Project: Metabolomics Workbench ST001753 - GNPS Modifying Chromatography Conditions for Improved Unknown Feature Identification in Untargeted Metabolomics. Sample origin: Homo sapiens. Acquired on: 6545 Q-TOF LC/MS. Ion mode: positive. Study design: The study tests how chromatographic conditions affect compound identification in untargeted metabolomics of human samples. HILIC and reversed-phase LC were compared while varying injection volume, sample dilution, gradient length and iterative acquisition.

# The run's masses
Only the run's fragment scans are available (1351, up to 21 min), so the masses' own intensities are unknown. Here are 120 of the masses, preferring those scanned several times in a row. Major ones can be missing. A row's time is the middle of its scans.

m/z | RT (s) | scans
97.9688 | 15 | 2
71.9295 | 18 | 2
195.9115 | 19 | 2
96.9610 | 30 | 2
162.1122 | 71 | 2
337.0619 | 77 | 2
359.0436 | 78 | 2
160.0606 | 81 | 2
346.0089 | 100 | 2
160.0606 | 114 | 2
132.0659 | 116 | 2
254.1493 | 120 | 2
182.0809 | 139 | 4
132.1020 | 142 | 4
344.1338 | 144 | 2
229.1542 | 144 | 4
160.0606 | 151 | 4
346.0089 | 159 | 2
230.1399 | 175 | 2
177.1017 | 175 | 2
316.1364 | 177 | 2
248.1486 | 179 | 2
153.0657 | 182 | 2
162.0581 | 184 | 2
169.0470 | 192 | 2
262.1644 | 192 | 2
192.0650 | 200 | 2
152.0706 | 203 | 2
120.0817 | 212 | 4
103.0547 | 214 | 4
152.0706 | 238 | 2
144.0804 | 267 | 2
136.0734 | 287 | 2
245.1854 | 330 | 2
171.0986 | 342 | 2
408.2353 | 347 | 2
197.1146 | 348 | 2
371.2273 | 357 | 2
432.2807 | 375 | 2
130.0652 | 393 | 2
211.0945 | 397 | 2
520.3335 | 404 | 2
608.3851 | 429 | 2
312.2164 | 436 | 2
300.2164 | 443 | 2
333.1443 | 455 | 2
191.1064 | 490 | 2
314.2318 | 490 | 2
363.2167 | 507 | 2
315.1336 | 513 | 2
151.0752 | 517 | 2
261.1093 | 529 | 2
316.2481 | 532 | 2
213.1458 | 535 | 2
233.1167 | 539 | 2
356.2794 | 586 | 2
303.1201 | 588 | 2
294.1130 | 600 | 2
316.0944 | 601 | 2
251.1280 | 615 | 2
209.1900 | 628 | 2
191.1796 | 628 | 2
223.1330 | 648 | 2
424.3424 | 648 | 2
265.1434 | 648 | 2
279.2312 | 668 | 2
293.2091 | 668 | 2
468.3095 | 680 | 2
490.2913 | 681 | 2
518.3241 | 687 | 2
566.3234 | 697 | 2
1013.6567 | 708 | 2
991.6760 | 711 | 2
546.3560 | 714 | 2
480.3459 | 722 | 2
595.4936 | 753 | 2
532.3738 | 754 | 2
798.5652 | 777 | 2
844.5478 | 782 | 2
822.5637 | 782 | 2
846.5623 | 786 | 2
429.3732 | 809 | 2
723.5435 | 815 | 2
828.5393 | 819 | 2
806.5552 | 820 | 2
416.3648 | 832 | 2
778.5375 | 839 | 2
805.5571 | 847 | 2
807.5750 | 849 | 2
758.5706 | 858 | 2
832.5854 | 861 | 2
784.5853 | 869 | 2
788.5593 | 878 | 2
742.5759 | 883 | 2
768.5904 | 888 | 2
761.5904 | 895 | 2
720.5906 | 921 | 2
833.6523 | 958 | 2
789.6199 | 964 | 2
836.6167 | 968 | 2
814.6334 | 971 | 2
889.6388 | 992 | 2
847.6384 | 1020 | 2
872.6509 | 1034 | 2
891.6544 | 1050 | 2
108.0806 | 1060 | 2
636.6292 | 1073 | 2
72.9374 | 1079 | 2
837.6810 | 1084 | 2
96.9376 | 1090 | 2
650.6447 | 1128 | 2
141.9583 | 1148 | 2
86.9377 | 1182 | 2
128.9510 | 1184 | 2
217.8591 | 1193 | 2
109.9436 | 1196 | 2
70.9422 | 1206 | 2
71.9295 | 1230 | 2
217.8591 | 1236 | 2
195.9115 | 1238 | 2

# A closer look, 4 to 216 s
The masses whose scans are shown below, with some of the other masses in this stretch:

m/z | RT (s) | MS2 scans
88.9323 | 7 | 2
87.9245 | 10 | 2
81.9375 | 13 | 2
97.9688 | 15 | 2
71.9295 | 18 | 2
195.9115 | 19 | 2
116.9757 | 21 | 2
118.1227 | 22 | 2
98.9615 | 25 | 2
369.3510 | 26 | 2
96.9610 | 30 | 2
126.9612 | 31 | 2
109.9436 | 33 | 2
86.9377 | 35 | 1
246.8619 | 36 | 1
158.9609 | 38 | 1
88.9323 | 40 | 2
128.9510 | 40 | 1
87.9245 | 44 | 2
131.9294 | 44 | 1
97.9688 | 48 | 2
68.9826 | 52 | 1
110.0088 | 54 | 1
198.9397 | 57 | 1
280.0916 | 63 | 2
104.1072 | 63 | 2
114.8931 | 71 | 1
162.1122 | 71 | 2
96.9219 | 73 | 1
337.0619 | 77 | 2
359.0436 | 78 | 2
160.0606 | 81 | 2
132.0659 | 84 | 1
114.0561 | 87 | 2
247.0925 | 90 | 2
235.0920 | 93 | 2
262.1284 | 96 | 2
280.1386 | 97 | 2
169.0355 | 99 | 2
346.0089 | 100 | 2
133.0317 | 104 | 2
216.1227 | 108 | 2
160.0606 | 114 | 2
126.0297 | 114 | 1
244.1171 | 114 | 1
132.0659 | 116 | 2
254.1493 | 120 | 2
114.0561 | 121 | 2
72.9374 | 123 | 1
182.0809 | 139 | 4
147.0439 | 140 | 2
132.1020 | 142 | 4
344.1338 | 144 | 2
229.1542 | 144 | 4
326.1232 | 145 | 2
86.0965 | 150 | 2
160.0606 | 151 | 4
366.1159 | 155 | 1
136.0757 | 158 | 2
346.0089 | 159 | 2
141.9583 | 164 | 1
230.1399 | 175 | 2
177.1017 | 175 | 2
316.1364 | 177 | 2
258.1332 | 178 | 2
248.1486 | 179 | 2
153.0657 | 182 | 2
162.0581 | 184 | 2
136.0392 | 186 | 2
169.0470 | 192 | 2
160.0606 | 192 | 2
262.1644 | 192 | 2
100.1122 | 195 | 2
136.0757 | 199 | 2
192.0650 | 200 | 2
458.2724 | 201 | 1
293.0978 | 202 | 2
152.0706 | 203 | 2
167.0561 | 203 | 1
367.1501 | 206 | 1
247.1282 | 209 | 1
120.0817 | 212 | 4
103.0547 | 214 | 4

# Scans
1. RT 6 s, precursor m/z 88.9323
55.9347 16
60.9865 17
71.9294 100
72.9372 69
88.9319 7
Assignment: Likely inorganic or metal-containing ion. Estimated probability 0.80.

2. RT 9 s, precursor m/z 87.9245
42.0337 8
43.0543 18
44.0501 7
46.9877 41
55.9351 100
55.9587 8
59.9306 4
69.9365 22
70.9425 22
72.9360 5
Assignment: Likely inorganic or metal-containing ion. Estimated probability 0.80.

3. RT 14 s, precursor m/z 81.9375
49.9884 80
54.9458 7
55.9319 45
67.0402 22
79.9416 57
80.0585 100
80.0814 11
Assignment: Likely inorganic or metal-containing ion. This scan alone may not settle the call. Estimated probability 0.78.

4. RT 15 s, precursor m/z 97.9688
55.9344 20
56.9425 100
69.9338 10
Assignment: Likely inorganic or metal-containing ion. Estimated probability 0.80.

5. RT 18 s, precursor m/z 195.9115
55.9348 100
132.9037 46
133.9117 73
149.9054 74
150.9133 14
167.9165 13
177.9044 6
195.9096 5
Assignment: Likely inorganic or metal-containing ion. Estimated probability 0.80.

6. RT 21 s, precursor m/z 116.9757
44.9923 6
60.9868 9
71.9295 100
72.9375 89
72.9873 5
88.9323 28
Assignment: Likely inorganic or metal-containing ion. Estimated probability 0.80.

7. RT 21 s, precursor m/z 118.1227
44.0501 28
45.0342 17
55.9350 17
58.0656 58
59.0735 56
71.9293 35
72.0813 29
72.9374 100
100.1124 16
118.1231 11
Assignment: Ion formula C6H16NO+; adduct and structure open. Estimated probability 1.00.
Peak formulas, by exact mass: 118.1231 C6H16NO+ (precursor); 100.1124 C6H14N+ (loss of H2O); 72.0813 C4H10N+ (loss of C2H6O); 58.0656 C3H8N+ (loss of C3H8O); 45.0342 C2H5O+ (loss of C4H11N); 44.0501 C2H6N+ (loss of C4H10O)

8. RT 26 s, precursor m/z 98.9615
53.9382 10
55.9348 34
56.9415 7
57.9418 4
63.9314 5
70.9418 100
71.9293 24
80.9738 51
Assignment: Likely inorganic or metal-containing ion. Estimated probability 0.80.

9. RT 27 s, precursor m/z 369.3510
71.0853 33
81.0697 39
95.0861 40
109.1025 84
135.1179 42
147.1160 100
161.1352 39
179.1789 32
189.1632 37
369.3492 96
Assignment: Ion formula C27H45+; adduct and structure open. This scan alone may not settle the call.

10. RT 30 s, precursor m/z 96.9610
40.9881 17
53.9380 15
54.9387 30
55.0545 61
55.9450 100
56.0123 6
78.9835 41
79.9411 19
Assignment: Likely inorganic or metal-containing ion. Estimated probability 0.80.

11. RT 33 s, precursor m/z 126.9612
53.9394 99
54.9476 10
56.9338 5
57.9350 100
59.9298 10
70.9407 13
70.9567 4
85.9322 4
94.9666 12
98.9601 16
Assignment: Likely inorganic or metal-containing ion. Estimated probability 0.80.

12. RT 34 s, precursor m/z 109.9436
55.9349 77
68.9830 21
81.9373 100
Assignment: Likely inorganic or metal-containing ion. Estimated probability 0.80.

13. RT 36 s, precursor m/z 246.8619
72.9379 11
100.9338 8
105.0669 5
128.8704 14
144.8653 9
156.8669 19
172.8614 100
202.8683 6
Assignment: Likely inorganic or metal-containing ion. Estimated probability 0.80.

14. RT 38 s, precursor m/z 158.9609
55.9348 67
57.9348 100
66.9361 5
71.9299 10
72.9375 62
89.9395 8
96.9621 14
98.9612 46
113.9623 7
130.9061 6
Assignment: Likely inorganic or metal-containing ion. Estimated probability 0.80.

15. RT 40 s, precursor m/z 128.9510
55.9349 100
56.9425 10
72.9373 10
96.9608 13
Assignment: Likely inorganic or metal-containing ion. Estimated probability 0.80.

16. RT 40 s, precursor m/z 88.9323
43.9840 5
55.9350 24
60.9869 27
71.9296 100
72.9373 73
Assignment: Likely inorganic or metal-containing ion. Estimated probability 0.80.

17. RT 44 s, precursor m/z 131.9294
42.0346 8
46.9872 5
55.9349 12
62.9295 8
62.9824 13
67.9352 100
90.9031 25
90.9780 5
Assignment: Likely inorganic or metal-containing ion. Estimated probability 0.80.

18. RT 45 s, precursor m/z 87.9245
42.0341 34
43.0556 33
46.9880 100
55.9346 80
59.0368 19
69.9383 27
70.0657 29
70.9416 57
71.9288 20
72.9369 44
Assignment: Likely inorganic or metal-containing ion. Estimated probability 0.80.

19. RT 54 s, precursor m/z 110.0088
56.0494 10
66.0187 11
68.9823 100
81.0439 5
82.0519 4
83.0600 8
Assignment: Neutral losses: CO2 to 66.0187. No confident formula. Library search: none.

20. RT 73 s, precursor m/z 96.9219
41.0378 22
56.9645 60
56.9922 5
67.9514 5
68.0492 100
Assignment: No confident formula. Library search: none.

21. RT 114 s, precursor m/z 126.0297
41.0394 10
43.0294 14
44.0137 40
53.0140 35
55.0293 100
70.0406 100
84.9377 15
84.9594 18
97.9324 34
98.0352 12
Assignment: Tentative composition C4H4N3O2+. The call may need more than this one scan. Estimated probability 0.84.
Ranked candidates for C4H3N3O2 [M+H]+: 5-iminopyrimidine-2,4-dione, N=C1C=NC(=O)NC1=O (8%); NC1=NC(=O)C(=O)N=C1 (in silico) (3%); other (89%)
Peak formulas, by exact mass: 98.0352 C3H4N3O+ (loss of CO); 55.0293 C2H3N2+ (loss of C2HNO2); 53.0140 C2HN2+ (loss of C2H3NO2); 44.0137 CH2NO+ (loss of C3H2N2O)

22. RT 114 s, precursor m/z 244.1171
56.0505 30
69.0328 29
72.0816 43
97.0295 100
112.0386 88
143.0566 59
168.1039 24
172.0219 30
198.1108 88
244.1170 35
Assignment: Neutral losses: CH2O2 to 198.1108. Small ions: 112.0386 C5H6NO2+. No confident formula. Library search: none.

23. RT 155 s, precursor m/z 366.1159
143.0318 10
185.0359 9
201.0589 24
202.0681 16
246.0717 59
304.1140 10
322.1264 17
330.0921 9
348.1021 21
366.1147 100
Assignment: Ion formula C15H21NNaO8+; adduct and structure open. Estimated probability 0.95.
Peak formulas, by exact mass: 366.1147 C15H21NNaO8+ (precursor); 322.1264 C14H21NNaO6+ (loss of CO2); 304.1140 C14H19NNaO5+ (loss of CH2O3); 202.0681 C6H13NNaO5+; 143.0318 C4H8NaO4+

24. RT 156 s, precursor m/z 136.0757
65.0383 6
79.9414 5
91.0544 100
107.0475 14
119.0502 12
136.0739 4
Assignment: Tentative composition C8H10NO+. The call may need more than this one scan. Estimated probability 0.83.
Peak formulas, by exact mass: 136.0739 C8H10NO+ (precursor); 91.0544 C7H7+ (loss of CH3NO); 65.0383 C5H5+ (loss of C3H5NO)

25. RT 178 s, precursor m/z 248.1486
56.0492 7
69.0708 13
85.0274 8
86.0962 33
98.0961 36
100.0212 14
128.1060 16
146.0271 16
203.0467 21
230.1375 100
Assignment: C11H22NO5+; most likely C11H21NO5 as [M+H]+. No structure assigned. Estimated probability 0.91.
Ranked candidates for C11H21NO5 [M+H]+: OCC1OC(O)(CN2CCCCC2)C(O)C1O (12%); 2-(hydroxymethyl)-6-piperidin-1-yloxane-3,4,5-triol, OCC1OC(N2CCCCC2)C(O)C(O)C1O (5%); other (83%)
Peak formulas, by exact mass: 230.1375 C11H20NO4+ (loss of H2O); 128.1060 C7H14NO+; 98.0961 C6H12N+; 86.0962 C5H12N+; 85.0274 C4H5O2+; 56.0492 C3H6N+

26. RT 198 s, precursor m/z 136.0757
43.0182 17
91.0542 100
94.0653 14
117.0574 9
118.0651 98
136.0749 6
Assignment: Ion formula C8H10NO+; adduct and structure open. Estimated probability 1.00.
Peak formulas, by exact mass: 136.0749 C8H10NO+ (precursor); 118.0651 C8H8N+ (loss of H2O); 94.0653 C6H8N+ (loss of C2H2O); 91.0542 C7H7+ (loss of CH3NO); 43.0182 C2H3O+ (loss of C6H7N)

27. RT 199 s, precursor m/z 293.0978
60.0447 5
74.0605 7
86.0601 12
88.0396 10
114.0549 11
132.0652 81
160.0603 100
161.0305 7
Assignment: [M+H]+ of EDTA (C10H16N2O8); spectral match. C(=O)(O)CN(CCN(CC(=O)O)CC(=O)O)CC(=O)O.
Peak formulas, by exact mass: 160.0603 C6H10NO4+ from *CCN(CC(=O)O)CC(=O)O; 132.0652 C5H10NO3+; 114.0549 C5H8NO2+; 88.0396 C3H6NO2+; 86.0601 C4H8NO+; 74.0605 C3H8NO+; 60.0447 C2H6NO+

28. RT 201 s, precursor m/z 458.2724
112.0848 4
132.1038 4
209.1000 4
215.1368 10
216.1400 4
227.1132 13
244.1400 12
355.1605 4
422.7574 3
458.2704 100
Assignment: Tentative composition C19H36N7O6+. Estimated probability 0.53.
Peak formulas, by exact mass: 458.2704 C19H36N7O6+ (precursor); 355.1605 C15H23N4O6+; 244.1400 C9H18N5O3+; 227.1132 C9H15N4O3+

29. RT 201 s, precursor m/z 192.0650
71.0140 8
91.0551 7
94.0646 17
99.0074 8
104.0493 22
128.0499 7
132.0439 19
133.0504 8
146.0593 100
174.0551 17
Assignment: C10H10NO3+; most likely C10H9NO3 as [M+H]+. No structure assigned. Estimated probability 0.83.
Peak formulas, by exact mass: 174.0551 C10H8NO2+ (loss of H2O); 146.0593 C9H8NO+ (loss of CH2O2); 132.0439 C8H6NO+ (loss of C2H4O2); 128.0499 C9H6N+ (loss of CH2O2 + H2O); 104.0493 C7H6N+ (loss of C3H4O3); 99.0074 C4H3O3+ (loss of C6H7N); 94.0646 C6H8N+ (loss of C4H2O3); 91.0551 C7H7+

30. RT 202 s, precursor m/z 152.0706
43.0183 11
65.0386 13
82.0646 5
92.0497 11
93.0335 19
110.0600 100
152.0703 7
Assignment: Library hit: Acetaminophen; C8H9NO2; [M+H]+; CC(=O)Nc1ccc(O)cc1. The spectrum does not separate it from 2-Acetamidophenol (CC(=O)Nc1ccccc1O).
Peak formulas, by exact mass: 152.0703 C8H10NO2+ (precursor); 110.0600 C6H8NO+ (loss of C2H2O); 93.0335 C6H5O+ (loss of C2H5NO); 92.0497 C6H6N+ (loss of C2H4O2); 82.0646 C5H8N+ (loss of C3H2O2); 65.0386 C5H5+ (loss of C3H5NO2); 43.0183 C2H3O+

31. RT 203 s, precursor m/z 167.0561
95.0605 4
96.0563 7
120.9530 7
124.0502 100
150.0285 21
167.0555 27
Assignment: C6H7N4O2+; most likely C6H6N4O2 as [M+H]+. No structure assigned. Estimated probability 0.92. Class: Imidazopyrimidines. This scan alone may not settle the call.
Ranked candidates for C6H6N4O2 [M+H]+: 3-Methylxanthine, Cn1c(=O)[nH]c(=O)c2[nH]cnc21 (19%); 9-Methylxanthine, Cn1cnc2c(=O)[nH]c(=O)[nH]c21 (8%); 7-methylxanthine, Cn1cnc2nc(O)nc(O)c21 (7%); 7-methyl-3,9-dihydropurine-2,8-dione, Cn1c(=O)[nH]c2[nH]c(=O)ncc21 (5%); other (61%)
Peak formulas, by exact mass: 167.0555 C6H7N4O2+ (precursor); 124.0502 C5H6N3O+ (loss of HNCO); 96.0563 C4H6N3+ (loss of C2HNO2); 95.0605 C5H7N2+ (loss of CN2O2)

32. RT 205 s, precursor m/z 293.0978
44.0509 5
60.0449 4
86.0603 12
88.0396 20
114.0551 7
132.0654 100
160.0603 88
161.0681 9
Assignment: Level 2: EDTA | C10H16N2O8 | [M+H]+ | C(C(=O)O)N(CCN(CC(=O)O)CC(=O)O)CC(=O)O A positional isomer or stereoisomer could give the same spectrum.
Peak formulas, by exact mass: 160.0603 C6H10NO4+ from *CCN(CC(=O)O)CC(=O)O; 132.0654 C5H10NO3+; 114.0551 C5H8NO2+; 88.0396 C3H6NO2+; 86.0603 C4H8NO+; 60.0449 C2H6NO+

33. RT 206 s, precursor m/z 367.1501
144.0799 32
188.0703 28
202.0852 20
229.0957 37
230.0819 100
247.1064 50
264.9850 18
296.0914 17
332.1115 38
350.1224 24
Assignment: [M+H]+ of C17H22N2O7; probably 1-beta-D-Glucopyranosyl-L-tryptophan, NC(Cc1cn(C2OC(CO)C(O)C(O)C2O)c2ccccc12)C(=O)O or a near isomer. Estimated probability 0.72.
Peak formulas, by exact mass: 350.1224 C17H20NO7+ (loss of NH3); 332.1115 C17H18NO6+ (loss of H2O + NH3); 296.0914 C17H14NO4+; 247.1064 C13H15N2O3+; 230.0819 C13H12NO3+; 229.0957 C13H13N2O2+; 202.0852 C12H12NO2+; 188.0703 C11H10NO2+; 144.0799 C10H10N+

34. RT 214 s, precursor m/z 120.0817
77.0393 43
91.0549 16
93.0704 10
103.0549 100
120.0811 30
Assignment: Neutral losses: NH3 to 103.0549. Small ions: 93.0704 C7H9+. No confident formula. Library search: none.

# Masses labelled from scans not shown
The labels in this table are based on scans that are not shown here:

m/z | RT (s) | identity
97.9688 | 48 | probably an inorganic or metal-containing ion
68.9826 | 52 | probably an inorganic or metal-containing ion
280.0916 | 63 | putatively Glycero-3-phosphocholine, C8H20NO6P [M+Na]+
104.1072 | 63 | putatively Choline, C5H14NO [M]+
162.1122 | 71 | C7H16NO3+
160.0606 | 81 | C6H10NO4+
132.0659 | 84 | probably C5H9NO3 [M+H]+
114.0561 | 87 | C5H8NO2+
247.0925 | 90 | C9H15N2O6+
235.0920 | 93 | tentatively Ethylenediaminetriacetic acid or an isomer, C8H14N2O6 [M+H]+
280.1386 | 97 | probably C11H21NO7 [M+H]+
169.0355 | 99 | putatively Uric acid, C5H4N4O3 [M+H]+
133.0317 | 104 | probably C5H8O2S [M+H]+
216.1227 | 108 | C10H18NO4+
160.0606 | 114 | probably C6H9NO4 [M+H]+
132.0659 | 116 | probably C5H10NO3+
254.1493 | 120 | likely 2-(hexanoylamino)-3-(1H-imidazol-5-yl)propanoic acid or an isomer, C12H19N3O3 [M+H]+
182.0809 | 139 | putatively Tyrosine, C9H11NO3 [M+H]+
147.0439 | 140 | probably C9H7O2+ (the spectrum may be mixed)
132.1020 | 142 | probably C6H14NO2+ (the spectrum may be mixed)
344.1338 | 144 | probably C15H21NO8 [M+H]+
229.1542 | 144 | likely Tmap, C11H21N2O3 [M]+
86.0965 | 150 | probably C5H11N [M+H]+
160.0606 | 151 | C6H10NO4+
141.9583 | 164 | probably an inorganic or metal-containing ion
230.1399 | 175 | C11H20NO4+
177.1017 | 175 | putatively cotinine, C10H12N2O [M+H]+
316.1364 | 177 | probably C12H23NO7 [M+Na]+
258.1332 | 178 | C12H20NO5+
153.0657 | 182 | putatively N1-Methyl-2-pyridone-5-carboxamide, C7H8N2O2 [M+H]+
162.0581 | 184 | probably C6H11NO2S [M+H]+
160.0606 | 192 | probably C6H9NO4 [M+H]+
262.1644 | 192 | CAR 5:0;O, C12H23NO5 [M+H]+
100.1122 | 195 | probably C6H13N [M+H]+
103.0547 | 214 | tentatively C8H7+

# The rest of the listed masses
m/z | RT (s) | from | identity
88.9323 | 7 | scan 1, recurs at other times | probably an inorganic or metal-containing ion (perhaps background, or a peak's tail)
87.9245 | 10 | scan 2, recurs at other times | probably an inorganic or metal-containing ion (perhaps background, or a peak's tail)
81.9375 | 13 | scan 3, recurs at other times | probably an inorganic or metal-containing ion (perhaps background, or a peak's tail)
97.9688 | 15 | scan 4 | probably an inorganic or metal-containing ion
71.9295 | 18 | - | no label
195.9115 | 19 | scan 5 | probably an inorganic or metal-containing ion
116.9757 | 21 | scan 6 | probably an inorganic or metal-containing ion
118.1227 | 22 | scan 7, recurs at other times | C6H16NO+ (perhaps background, or a peak's tail)
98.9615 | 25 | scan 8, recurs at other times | probably an inorganic or metal-containing ion (perhaps background, or a peak's tail)
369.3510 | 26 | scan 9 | probably C27H45+
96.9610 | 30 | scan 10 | probably an inorganic or metal-containing ion
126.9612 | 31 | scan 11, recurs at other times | probably an inorganic or metal-containing ion (perhaps background, or a peak's tail)
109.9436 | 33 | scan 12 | probably an inorganic or metal-containing ion
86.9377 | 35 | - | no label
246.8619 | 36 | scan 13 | probably an inorganic or metal-containing ion
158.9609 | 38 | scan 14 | probably an inorganic or metal-containing ion
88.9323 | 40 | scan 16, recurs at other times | probably an inorganic or metal-containing ion (perhaps background, or a peak's tail)
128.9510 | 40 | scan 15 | probably an inorganic or metal-containing ion
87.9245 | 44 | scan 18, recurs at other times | probably an inorganic or metal-containing ion (perhaps background, or a peak's tail)
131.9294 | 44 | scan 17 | probably an inorganic or metal-containing ion
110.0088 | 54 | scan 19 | no label
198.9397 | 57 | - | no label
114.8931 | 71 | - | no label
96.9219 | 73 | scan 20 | no label
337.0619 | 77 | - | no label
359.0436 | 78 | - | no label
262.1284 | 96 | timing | probably [M+H-H2O]+ of the molecule that gives 280.1386 (C11H21NO7)
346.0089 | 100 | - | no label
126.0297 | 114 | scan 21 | tentatively C4H4N3O2+
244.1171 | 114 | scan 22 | no label
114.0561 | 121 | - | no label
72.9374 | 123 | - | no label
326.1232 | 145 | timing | probably [M+H-H2O]+ of the molecule that gives 344.1338 (C15H21NO8)
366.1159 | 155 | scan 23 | C15H21NNaO8+
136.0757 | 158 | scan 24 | tentatively C8H10NO+
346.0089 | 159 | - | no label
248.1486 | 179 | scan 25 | probably C11H21NO5 [M+H]+
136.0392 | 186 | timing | probably [M+H-NH3]+ of the molecule that gives 153.0657 (putatively N1-Methyl-2-pyridone-5-carboxamide)
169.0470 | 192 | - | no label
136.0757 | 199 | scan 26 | C8H10NO+
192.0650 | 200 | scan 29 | probably C10H9NO3 [M+H]+
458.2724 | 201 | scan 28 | tentatively C19H36N7O6+
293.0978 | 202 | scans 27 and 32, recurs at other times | putatively EDTA, C10H16N2O8 [M+H]+, usually a lab contaminant (perhaps background, or a peak's tail)
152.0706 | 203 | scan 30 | putatively Acetaminophen or an isomer, C8H9NO2 [M+H]+
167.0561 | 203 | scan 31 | probably C6H6N4O2 [M+H]+
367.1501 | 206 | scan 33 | likely 1-beta-D-Glucopyranosyl-L-tryptophan or an isomer, C17H22N2O7 [M+H]+
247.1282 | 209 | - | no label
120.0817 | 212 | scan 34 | no label

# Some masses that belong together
- At 97 s, 2 masses probably come from one molecule, C11H21NO7: 280.1386 [M+H]+ and 262.1284 [M+H-H2O]+.
- At 144 s, 2 masses probably come from one molecule, C15H21NO8: 344.1338 [M+H]+ and 326.1232 [M+H-H2O]+.
- At 182 s, 2 masses probably come from one molecule, putatively N1-Methyl-2-pyridone-5-carboxamide (C7H8N2O2): 153.0657 [M+H]+ and 136.0392 [M+H-NH3]+.